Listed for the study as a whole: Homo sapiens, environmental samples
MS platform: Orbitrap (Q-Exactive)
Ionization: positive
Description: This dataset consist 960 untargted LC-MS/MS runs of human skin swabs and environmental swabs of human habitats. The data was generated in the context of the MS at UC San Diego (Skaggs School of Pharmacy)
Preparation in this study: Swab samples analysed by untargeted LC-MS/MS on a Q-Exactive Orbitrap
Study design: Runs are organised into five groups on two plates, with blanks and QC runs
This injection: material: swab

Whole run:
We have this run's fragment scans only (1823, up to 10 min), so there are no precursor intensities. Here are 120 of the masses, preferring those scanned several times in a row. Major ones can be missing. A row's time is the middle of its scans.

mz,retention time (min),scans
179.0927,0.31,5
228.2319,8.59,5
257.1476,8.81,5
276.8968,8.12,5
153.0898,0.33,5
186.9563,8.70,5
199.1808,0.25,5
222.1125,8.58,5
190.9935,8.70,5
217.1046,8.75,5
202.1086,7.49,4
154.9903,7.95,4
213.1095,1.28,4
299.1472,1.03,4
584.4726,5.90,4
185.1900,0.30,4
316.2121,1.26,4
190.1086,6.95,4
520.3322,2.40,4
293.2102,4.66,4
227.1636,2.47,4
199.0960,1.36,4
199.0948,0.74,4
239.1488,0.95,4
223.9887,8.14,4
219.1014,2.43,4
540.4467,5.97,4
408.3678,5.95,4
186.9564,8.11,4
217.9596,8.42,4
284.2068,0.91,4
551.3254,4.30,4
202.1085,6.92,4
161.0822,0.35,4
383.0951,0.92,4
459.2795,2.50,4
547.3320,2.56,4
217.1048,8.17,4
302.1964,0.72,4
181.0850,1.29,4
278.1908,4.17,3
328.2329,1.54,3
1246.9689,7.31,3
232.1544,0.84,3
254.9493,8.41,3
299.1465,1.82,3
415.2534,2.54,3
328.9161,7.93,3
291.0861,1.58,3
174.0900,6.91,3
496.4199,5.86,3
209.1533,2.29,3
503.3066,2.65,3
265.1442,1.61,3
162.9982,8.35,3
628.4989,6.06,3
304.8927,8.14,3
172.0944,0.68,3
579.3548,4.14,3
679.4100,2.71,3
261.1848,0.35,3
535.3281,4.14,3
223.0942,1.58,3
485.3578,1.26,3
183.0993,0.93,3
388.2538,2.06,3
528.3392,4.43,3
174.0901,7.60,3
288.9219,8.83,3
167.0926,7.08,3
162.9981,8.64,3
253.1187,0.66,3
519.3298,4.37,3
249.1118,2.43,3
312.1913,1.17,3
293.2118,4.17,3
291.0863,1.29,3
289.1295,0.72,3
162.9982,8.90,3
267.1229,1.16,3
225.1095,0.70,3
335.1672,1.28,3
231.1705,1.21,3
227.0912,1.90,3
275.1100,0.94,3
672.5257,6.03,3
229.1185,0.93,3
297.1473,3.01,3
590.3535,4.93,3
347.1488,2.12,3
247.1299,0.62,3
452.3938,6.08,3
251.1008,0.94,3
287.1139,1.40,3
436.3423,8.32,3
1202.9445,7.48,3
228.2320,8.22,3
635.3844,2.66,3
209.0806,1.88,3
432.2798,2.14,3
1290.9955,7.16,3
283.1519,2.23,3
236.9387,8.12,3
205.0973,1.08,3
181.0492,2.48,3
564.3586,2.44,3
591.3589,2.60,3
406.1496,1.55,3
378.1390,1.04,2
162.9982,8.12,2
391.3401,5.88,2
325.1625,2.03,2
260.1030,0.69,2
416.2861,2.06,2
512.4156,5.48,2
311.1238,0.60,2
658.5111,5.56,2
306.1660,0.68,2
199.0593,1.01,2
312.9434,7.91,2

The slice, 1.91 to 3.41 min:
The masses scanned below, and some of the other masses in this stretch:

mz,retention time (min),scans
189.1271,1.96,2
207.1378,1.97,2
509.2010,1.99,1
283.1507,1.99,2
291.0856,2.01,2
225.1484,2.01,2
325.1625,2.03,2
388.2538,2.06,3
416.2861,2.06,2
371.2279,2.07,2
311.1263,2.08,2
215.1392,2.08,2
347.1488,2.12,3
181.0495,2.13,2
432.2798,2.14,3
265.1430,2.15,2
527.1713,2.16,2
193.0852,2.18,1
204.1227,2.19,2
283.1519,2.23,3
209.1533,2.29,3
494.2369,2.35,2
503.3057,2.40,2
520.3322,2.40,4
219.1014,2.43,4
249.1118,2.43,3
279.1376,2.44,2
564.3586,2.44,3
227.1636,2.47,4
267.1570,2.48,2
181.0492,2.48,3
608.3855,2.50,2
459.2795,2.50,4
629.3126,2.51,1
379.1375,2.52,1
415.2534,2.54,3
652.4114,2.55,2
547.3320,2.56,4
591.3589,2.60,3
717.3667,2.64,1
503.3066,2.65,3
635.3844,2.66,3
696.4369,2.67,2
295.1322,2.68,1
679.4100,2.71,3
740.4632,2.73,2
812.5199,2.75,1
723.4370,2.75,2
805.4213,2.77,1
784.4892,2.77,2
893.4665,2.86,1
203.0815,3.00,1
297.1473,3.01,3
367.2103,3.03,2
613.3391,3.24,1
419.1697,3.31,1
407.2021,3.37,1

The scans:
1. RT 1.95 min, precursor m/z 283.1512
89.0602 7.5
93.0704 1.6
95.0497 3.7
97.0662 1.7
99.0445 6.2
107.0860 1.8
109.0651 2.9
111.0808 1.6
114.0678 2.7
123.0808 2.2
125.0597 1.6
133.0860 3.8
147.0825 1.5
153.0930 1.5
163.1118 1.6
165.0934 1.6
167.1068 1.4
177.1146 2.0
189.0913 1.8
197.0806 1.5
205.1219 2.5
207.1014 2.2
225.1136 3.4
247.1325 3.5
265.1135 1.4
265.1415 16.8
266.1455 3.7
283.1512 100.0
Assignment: C13H24NaO5+; most likely C13H24O5 as [M+Na]+. No structure assigned. A better scan would help confirm this. Confidence 0.78.
Annotated peaks: 89.0602: C4H9O2+; 93.0704: C7H9+; 95.0497: C6H7O+; 99.0445: C5H7O2+; 107.0860: C8H11+; 109.0651: C7H9O+; 111.0808: C7H11O+; 123.0808: C8H11O+; 125.0597: C7H9O2+; 163.1118: C11H15O+; 167.1068: C10H15O2+; 205.1219: C13H17O2+; 265.1415: C13H22NaO4+ (H2O lost); 283.1512: precursor

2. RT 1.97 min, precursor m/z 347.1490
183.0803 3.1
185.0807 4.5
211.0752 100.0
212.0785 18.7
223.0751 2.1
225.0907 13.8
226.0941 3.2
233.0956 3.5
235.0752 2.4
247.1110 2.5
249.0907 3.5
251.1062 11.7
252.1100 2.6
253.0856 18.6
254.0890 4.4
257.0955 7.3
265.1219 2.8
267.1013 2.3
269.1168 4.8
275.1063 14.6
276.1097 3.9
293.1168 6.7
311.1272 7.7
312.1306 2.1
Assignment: [M+H]+ of C19H22O6; a weak lead is Oc1ccc2cc1-c1cc(ccc1O)CC(O)C(O)CC(O)C(O)C2 or something close to it. Confidence 0.51.
Annotated peaks: 185.0807: C9H13O4+; 211.0752: C14H11O2+; 225.0907: C15H13O2+; 251.1062: C17H15O2+; 253.0856: C16H13O3+; 257.0955: C19H13O+; 269.1168: C17H17O3+ (C2H6O3 lost); 275.1063: C19H15O2+; 293.1168: C19H17O3+ (3 H2O lost); 311.1272: C19H19O4+ (2 H2O lost)
Candidates for C19H22O6 [M+H]+, with the chance of each: 0.35 Oc1ccc2cc1-c1cc(ccc1O)CC(O)C(O)CC(O)C(O)C2; 0.11 Oc1ccc2cc1-c1cc(ccc1O)CC(O)C(O)C(O)CC(O)C2; 0.54 none of these

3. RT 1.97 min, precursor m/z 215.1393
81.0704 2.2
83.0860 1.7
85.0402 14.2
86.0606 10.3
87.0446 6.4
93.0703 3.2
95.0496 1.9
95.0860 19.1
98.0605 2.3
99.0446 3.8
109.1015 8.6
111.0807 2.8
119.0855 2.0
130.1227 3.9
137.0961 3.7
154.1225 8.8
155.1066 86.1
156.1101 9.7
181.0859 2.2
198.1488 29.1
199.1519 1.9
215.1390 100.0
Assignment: [M+H]+ of C10H18N2O3; best candidate, uncertain: Dethiobiotin, CC1NC(=O)NC1CCCCCC(=O)O. Confidence 0.61.
Annotated peaks: 85.0402: C3H5N2O+; 86.0606: C4H8NO+; 87.0446: C4H7O2+; 95.0860: C7H11+; 99.0446: C5H7O2+; 109.1015: C8H13+; 130.1227: C7H16NO+ (C3H3NO2 lost); 137.0961: C9H13O+ (CH6N2O2 lost); 154.1225: C9H16NO+ (CH3NO2 lost); 155.1066: C9H15O2+ (CH4N2O lost); 215.1390: precursor
Candidates for C10H18N2O3 [M+H]+, with the chance of each: 0.61 Dethiobiotin, CC1NC(=O)NC1CCCCCC(=O)O; 0.39 none of these

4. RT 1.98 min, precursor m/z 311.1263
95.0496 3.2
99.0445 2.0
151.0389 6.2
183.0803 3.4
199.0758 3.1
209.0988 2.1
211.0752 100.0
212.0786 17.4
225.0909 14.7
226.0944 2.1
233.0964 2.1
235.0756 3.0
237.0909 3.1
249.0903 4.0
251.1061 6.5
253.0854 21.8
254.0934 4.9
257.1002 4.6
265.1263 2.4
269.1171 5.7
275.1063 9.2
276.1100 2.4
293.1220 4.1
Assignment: Best ion formula, uncertain: C19H19O4+. The call may need more than this one scan. Confidence 0.59.
Annotated peaks: 151.0389: C8H7O3+; 211.0752: C14H11O2+; 225.0909: C15H13O2+ (C4H6O2 lost); 251.1061: C17H15O2+ (C2H4O2 lost); 253.0854: C16H13O3+ (C3H6O lost); 269.1171: C17H17O3+ (C2H2O lost); 275.1063: C19H15O2+ (2 H2O lost)

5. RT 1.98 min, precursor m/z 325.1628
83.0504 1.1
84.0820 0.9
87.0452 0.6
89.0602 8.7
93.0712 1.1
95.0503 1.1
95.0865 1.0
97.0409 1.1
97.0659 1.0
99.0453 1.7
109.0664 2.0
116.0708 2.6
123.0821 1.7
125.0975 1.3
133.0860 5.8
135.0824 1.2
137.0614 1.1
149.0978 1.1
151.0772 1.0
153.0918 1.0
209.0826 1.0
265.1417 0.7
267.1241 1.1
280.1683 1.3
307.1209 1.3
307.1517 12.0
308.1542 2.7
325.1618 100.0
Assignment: Best ion formula, uncertain: C15H26NaO6+. Confidence 0.56.
Annotated peaks: 87.0452: C4H7O2+; 89.0602: C4H9O2+; 95.0865: C7H11+; 97.0659: C6H9O+; 153.0918: C9H13O2+; 265.1417: C13H22NaO4+ (C2H4O2 lost); 307.1517: C15H24NaO5+ (H2O lost); 325.1618: precursor

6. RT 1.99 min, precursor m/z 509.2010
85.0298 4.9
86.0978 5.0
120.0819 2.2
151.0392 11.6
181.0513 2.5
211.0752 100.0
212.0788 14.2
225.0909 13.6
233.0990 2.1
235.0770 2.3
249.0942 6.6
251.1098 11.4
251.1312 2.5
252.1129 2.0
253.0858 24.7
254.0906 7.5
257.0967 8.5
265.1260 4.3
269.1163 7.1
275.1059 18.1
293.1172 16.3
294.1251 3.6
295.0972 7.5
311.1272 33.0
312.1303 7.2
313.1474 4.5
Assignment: C25H33O11+; most likely C25H32O11 as [M+H]+. No structure assigned. Confidence 0.93.
Annotated peaks: 151.0392: C8H7O3+; 211.0752: C14H11O2+; 225.0909: C15H13O2+; 253.0858: C16H13O3+; 257.0967: C19H13O+; 269.1163: C17H17O3+; 275.1059: C19H15O2+; 311.1272: C19H19O4+

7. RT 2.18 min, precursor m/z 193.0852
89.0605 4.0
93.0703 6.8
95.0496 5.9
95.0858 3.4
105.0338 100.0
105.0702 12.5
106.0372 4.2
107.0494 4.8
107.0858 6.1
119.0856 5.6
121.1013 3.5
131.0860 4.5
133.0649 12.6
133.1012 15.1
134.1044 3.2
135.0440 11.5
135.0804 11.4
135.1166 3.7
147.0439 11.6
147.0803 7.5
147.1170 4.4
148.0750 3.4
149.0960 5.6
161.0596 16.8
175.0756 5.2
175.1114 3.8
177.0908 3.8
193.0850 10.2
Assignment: The ion is C11H13O3+. Confidence 0.99.
Annotated peaks: 93.0703: C7H9+; 95.0496: C6H7O+ (C5H6O2 lost); 105.0338: C7H5O+ (C4H8O2 lost); 105.0702: C8H9+ (C3H4O3 lost); 107.0494: C7H7O+ (C4H6O2 lost); 107.0858: C8H11+ (C3H2O3 lost); 119.0856: C9H11+ (C2H2O3 lost); 131.0860: C10H11+ (CH2O3 lost); 133.0649: C9H9O+ (C2H4O2 lost); 135.0440: C8H7O2+ (C3H6O lost); 135.0804: C9H11O+ (C2H2O2 lost); 147.0439: C9H7O2+ (C2H6O lost); 147.0803: C10H11O+ (CH2O2 lost); 149.0960: C10H13O+ (CO2 lost); 161.0596: C10H9O2+ (CH4O lost); 175.0756: C11H11O2+ (H2O lost); 193.0850: precursor

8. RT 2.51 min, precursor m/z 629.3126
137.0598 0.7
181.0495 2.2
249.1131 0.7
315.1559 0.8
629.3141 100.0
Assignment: Likely HO-PEG13-OH, OCCOCCOCCOCCOCCOCCOCCOCCOCCOCCOCCOCCOCCO (C26H54O14, [M+K]+). A better scan would help confirm this. Confidence 0.74.
Annotated peaks: 137.0598: C8H9O2+; 181.0495: C9H9O4+; 249.1131: C14H17O4+; 315.1559: C14H28KO5+; 629.3141: precursor
Candidates for C26H54O14 [M+K]+, with the chance of each: 0.74 HO-PEG13-OH, OCCOCCOCCOCCOCCOCCOCCOCCOCCOCCOCCOCCOCCO; 0.26 none of these

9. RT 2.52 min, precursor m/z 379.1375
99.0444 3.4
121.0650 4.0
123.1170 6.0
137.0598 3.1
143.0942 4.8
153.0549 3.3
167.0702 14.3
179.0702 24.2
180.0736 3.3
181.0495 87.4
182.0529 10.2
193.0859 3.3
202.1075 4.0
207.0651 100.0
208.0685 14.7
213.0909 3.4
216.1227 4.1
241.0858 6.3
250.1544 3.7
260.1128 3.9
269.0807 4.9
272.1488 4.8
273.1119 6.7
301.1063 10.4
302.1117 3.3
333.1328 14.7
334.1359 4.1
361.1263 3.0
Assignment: C19H23O8+; most likely C19H22O8 as [M+H]+. No structure assigned. Confidence 0.94.
Annotated peaks: 123.1170: C9H15+; 167.0702: C9H11O3+; 179.0702: C10H11O3+; 181.0495: C9H9O4+; 207.0651: C11H11O4+; 241.0858: C15H13O3+; 269.0807: C16H13O4+; 273.1119: C16H17O4+; 301.1063: C17H17O5+ (C2H6O3 lost); 333.1328: C18H21O6+ (CH2O2 lost)
Candidates for C19H22O8 [M+H]+, with the chance of each: 0.18 COc1cc(C(=O)C(CO)c2cc(OC)c(O)c(OC)c2)cc(OC)c1O; 0.07 COc1cc(C(=O)C(CO)Oc2c(OC)cccc2OC)cc(OC)c1O; 0.75 none of these

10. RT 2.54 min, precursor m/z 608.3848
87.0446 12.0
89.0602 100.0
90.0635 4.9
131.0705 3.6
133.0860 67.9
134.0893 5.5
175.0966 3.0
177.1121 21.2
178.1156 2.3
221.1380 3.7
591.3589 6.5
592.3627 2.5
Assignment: Elutes with scan 8, and together they fit one molecule, C26H54O14, as [M+K]+ there and [M+NH4]+ here. Level 2: HO-PEG13-OH | C26H54O14 | [M+NH4]+ | OCCOCCOCCOCCOCCOCCOCCOCCOCCOCCOCCOCCOCCO.
Annotated peaks: 87.0446: C4H7O2+; 89.0602: C4H9O2+ (*CCOCCO); 177.1121: C8H17O4+ (*CCOCCOCCOCCO); 221.1380: C10H21O5+ (*CCOCCOCCOCCOCCO)

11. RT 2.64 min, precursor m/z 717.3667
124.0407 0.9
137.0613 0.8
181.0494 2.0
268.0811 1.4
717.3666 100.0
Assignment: The ion is C30H62KO16+. This ion alone may not settle the call.

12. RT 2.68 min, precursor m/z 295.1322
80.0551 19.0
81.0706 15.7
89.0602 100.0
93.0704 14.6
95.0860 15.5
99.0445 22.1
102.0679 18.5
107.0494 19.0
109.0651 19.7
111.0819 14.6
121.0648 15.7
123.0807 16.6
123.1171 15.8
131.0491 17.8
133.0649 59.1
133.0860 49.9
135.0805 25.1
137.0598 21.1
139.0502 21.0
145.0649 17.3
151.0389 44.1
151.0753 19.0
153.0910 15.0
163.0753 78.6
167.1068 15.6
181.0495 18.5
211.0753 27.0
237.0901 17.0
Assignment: The ion is C19H19O3+. Confidence 0.99.
Annotated peaks: 81.0706: C6H9+; 93.0704: C7H9+; 95.0860: C7H11+; 99.0445: C5H7O2+; 107.0494: C7H7O+; 109.0651: C7H9O+; 121.0648: C8H9O+; 123.0807: C8H11O+; 131.0491: C9H7O+; 133.0649: C9H9O+; 135.0805: C9H11O+; 137.0598: C8H9O2+; 145.0649: C10H9O+; 151.0389: C8H7O3+; 151.0753: C9H11O2+; 153.0910: C9H13O2+; 163.0753: C10H11O2+; 211.0753: C14H11O2+ (C5H8O lost); 237.0901: C16H13O2+ (C3H6O lost)

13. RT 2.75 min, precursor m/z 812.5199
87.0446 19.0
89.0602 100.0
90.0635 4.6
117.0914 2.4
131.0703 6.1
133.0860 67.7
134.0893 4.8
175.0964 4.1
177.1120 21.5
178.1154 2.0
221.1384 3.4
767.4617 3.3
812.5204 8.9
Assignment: C36H78NO18+; most likely C36H74O18 as [M+NH4]+. No structure assigned. Confidence 0.89.
Annotated peaks: 87.0446: C4H7O2+; 89.0602: C4H9O2+; 131.0703: C6H11O3+; 175.0964: C8H15O4+; 177.1120: C8H17O4+; 812.5204: precursor

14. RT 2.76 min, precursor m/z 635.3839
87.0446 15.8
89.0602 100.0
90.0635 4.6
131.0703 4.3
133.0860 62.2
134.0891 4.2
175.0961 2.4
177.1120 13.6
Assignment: Likely HO-PEG14-OH, OCCOCCOCCOCCOCCOCCOCCOCCOCCOCCOCCOCCOCCOCCO (C28H58O15, [M+H]+). Confidence 0.83. Likely class: Organooxygen compounds.
Annotated peaks: 87.0446: C4H7O2+; 89.0602: C4H9O2+ (*CCOCCO); 131.0703: C6H11O3+; 177.1120: C8H17O4+ (*CCOCCOCCOCCO)
Candidates for C28H58O15 [M+H]+, with the chance of each: 0.83 HO-PEG14-OH, OCCOCCOCCOCCOCCOCCOCCOCCOCCOCCOCCOCCOCCOCCO; 0.17 none of these

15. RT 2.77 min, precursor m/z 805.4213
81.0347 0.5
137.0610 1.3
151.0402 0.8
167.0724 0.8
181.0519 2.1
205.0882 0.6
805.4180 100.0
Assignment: Best ion formula, uncertain: C34H70KO18+. This ion alone may not settle the call.

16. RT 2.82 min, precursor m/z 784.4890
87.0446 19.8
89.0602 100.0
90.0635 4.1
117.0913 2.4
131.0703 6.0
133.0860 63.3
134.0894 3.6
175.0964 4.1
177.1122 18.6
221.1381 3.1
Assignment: Likely HO-PEG17-OH, OCCOCCOCCOCCOCCOCCOCCOCCOCCOCCOCCOCCOCCOCCOCCOCCOCCO (C34H70O18, [M+NH4]+). Confidence 0.87. Likely class: Organooxygen compounds.
Annotated peaks: 87.0446: C4H7O2+; 89.0602: C4H9O2+ (*CCOCCO); 131.0703: C6H11O3+; 175.0964: C8H15O4+; 177.1122: C8H17O4+ (*CCOCCOCCOCCO)
Candidates for C34H70O18 [M+NH4]+, with the chance of each: 0.87 HO-PEG17-OH, OCCOCCOCCOCCOCCOCCOCCOCCOCCOCCOCCOCCOCCOCCOCCOCCOCCO; 0.13 none of these

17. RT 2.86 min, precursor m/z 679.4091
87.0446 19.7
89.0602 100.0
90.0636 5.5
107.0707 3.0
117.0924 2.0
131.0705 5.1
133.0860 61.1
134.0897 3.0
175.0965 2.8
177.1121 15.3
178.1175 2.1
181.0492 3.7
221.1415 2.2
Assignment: Likely HO-PEG15-OH, OCCOCCOCCOCCOCCOCCOCCOCCOCCOCCOCCOCCOCCOCCOCCO (C30H62O16, [M+H]+). Confidence 0.86. Likely class: Organooxygen compounds.
Annotated peaks: 87.0446: C4H7O2+; 89.0602: C4H9O2+ (*CCOCCO); 131.0705: C6H11O3+; 177.1121: C8H17O4+ (*CCOCCOCCOCCO)
Candidates for C30H62O16 [M+H]+, with the chance of each: 0.86 HO-PEG15-OH, OCCOCCOCCOCCOCCOCCOCCOCCOCCOCCOCCOCCOCCOCCOCCO; 0.14 none of these

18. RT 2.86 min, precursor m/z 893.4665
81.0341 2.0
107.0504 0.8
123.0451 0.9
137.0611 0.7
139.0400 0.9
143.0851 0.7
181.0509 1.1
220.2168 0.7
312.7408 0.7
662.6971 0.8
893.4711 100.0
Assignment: Best ion formula, uncertain: C38H78KO20+. This ion alone may not settle the call.

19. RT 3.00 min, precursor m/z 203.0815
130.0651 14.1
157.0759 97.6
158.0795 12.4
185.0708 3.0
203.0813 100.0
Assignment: The ion is C11H11N2O2+. Confidence 1.00.
Annotated peaks: 130.0651: C9H8N+ (C2H3NO2 lost); 157.0759: C10H9N2+ (CH2O2 lost); 203.0813: precursor
Candidates for C11H10N2O2 [M+H]+, with the chance of each: 0.11 Imino-tryptophan, N=C(Cc1c[nH]c2ccccc12)C(=O)O; 0.89 none of these

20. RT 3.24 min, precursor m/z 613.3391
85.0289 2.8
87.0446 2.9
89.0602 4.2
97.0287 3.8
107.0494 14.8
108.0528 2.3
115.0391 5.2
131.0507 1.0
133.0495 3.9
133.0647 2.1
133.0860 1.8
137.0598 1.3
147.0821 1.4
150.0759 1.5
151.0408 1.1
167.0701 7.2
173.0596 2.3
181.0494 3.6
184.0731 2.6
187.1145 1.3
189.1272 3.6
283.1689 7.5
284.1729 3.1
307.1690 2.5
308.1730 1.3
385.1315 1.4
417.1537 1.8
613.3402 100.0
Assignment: Fragments with one fitting formula: 115.0391 C5H7O3+, 107.0494 C7H7O+, 97.0287 C5H5O2+, 89.0602 C4H9O2+, 87.0446 C4H7O2+, 85.0289 C4H5O2+. Commonly read as 89.0602 (polyethylene glycol unit), though other structures fit.

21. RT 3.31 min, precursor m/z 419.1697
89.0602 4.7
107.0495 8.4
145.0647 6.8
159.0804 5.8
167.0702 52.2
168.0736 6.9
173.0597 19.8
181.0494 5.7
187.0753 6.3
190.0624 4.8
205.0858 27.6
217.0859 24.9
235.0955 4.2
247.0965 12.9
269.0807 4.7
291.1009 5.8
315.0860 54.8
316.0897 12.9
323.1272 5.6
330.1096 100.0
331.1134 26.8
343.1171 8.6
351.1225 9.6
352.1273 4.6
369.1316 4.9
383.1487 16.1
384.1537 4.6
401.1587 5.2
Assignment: Likely syringaresinol, COc1cc(C2OCC3C(c4cc(OC)c(O)c(OC)c4)OCC23)cc(OC)c1O or a close isomer (C22H26O8, [M+H]+). Confidence 0.80.
Annotated peaks: 89.0602: C4H9O2+; 107.0495: C7H7O+; 145.0647: C10H9O+; 159.0804: C11H11O+; 167.0702: C9H11O3+; 173.0597: C11H9O2+; 181.0494: C9H9O4+; 187.0753: C12H11O2+; 205.0858: C12H13O3+; 217.0859: C13H13O3+; 235.0955: C13H15O4+; 247.0965: C14H15O4+; 269.0807: C16H13O4+; 291.1009: C19H15O3+; 315.0860: C17H15O6+; 323.1272: C20H19O4+; 330.1096: C18H18O6+•; 343.1171: C19H19O6+ (C3H8O2 lost); 351.1225: C21H19O5+; 383.1487: C22H23O6+ (2 H2O lost); 401.1587: C22H25O7+ (H2O lost)
Candidates for C22H26O8 [M+H]+, with the chance of each: 0.33 syringaresinol, COc1cc(C2OCC3C(c4cc(OC)c(O)c(OC)c4)OCC23)cc(OC)c1O; 0.67 none of these

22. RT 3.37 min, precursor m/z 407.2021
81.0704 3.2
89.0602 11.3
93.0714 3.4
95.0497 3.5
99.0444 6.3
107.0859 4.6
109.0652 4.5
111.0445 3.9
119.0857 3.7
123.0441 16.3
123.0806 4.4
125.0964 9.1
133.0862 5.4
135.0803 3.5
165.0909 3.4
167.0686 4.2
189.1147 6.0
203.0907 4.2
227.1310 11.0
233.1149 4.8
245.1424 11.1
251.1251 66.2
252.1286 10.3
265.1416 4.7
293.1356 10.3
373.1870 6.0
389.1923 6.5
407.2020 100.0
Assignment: C20H32NaO7+; most likely C20H32O7 as [M+Na]+. No structure assigned. A better scan would help confirm this. Confidence 0.75.
Annotated peaks: 81.0704: C6H9+; 89.0602: C4H9O2+; 95.0497: C6H7O+; 99.0444: C5H7O2+; 107.0859: C8H11+; 109.0652: C7H9O+; 111.0445: C6H7O2+; 119.0857: C9H11+; 123.0441: C7H7O2+; 123.0806: C8H11O+; 125.0964: C8H13O+; 135.0803: C9H11O+; 165.0909: C10H13O2+; 167.0686: C7H12NaO3+; 203.0907: C9H15O5+; 233.1149: C12H18NaO3+; 251.1251: C12H20NaO4+; 265.1416: C13H22NaO4+; 293.1356: C14H22NaO5+; 389.1923: C20H30NaO6+ (H2O lost); 407.2020: precursor

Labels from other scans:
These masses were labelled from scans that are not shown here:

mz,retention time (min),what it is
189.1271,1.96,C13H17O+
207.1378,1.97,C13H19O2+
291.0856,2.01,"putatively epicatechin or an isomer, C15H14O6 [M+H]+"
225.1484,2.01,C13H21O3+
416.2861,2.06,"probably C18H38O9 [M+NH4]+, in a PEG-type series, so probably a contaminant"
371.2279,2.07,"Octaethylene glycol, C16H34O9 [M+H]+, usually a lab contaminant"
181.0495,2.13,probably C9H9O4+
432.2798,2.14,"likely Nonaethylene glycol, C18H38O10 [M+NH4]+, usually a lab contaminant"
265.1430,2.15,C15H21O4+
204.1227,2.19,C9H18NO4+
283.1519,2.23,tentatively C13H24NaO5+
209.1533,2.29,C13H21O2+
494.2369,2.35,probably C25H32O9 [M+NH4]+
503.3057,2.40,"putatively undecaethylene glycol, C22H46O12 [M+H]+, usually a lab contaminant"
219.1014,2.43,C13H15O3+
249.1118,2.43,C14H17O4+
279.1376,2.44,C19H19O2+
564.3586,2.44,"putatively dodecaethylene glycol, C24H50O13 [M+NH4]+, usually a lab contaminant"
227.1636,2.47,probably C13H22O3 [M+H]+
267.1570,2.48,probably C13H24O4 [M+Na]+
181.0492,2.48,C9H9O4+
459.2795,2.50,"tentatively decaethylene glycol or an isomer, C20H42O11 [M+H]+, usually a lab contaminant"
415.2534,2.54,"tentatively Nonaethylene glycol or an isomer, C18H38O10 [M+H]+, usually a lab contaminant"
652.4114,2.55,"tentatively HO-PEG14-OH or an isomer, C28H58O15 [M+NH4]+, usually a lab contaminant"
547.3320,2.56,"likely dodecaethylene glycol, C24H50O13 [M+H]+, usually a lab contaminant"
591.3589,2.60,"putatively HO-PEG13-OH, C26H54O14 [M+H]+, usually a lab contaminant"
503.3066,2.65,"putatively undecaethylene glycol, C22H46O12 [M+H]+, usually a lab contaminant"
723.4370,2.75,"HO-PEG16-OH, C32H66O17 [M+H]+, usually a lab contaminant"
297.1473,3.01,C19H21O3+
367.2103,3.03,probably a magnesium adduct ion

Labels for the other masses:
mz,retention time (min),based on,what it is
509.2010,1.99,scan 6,probably C25H32O11 [M+H]+
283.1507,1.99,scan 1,probably C13H24O5 [M+Na]+
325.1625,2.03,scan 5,tentatively C15H26NaO6+
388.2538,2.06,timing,"probably [M+NH4]+ of the molecule that gives 371.2279 (Octaethylene glycol), usually a lab contaminant"
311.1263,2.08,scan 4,tentatively C19H19O4+
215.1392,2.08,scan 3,"tentatively Dethiobiotin, C10H18N2O3 [M+H]+"
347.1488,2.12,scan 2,"tentatively Oc1ccc2cc1-c1cc(ccc1O)CC(O)C(O)CC(O)C(O)C2 or an isomer, C19H22O6 [M+H]+"
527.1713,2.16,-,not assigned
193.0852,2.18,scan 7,C11H13O3+
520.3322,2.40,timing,"probably [M+NH4]+ of the molecule that gives 503.3057 (putatively undecaethylene glycol), usually a lab contaminant"
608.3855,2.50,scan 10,"putatively HO-PEG13-OH, C26H54O14 [M+NH4]+, usually a lab contaminant"
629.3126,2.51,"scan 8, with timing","probably [M+K]+ of the molecule that gives 608.3855 (putatively HO-PEG13-OH), usually a lab contaminant"
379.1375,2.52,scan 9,probably C19H22O8 [M+H]+
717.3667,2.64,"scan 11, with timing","probably [M+K]+ of the molecule that gives 679.4100 (likely HO-PEG15-OH), usually a lab contaminant"
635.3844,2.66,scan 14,"likely HO-PEG14-OH, C28H58O15 [M+H]+, usually a lab contaminant"
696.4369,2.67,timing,"probably [M+NH4]+ of the molecule that gives 679.4100 (likely HO-PEG15-OH), usually a lab contaminant"
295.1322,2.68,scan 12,C19H19O3+
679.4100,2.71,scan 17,"likely HO-PEG15-OH, C30H62O16 [M+H]+, usually a lab contaminant"
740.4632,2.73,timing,"probably [M+NH4]+ of the molecule that gives 723.4370 (HO-PEG16-OH), usually a lab contaminant"
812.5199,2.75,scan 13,"probably C36H74O18 [M+NH4]+, in a PEG-type series, so probably a contaminant"
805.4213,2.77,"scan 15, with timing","probably [M+K]+ of the molecule that gives 784.4892 (likely HO-PEG17-OH), usually a lab contaminant"
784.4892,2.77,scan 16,"likely HO-PEG17-OH, C34H70O18 [M+NH4]+, usually a lab contaminant"
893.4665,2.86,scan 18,tentatively C38H78KO20+
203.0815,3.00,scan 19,C11H11N2O2+
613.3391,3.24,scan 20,not assigned
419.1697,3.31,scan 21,"likely syringaresinol or an isomer, C22H26O8 [M+H]+"
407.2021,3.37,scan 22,probably C20H32O7 [M+Na]+

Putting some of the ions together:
- At 2.07 min, 2 masses probably come from one molecule, Octaethylene glycol (C16H34O9), usually a lab contaminant: 371.2279 [M+H]+ and 388.2538 [M+NH4]+.
- At 2.40 min, 2 masses probably come from one molecule, putatively undecaethylene glycol (C22H46O12), usually a lab contaminant: 503.3057 [M+H]+ and 520.3322 [M+NH4]+.
- At 2.50 min, 2 masses probably come from one molecule, putatively HO-PEG13-OH (C26H54O14), usually a lab contaminant: 608.3855 [M+NH4]+ and 629.3126 [M+K]+.
- At 2.71 min, 3 masses probably come from one molecule, likely HO-PEG15-OH (C30H62O16), usually a lab contaminant: 679.4100 [M+H]+, 696.4369 [M+NH4]+ and 717.3667 [M+K]+.
- At 2.75 min, 2 masses probably come from one molecule, HO-PEG16-OH (C32H66O17), usually a lab contaminant: 723.4370 [M+H]+ and 740.4632 [M+NH4]+.
- At 2.77 min, 2 masses probably come from one molecule, likely HO-PEG17-OH (C34H70O18), usually a lab contaminant: 784.4892 [M+NH4]+ and 805.4213 [M+K]+.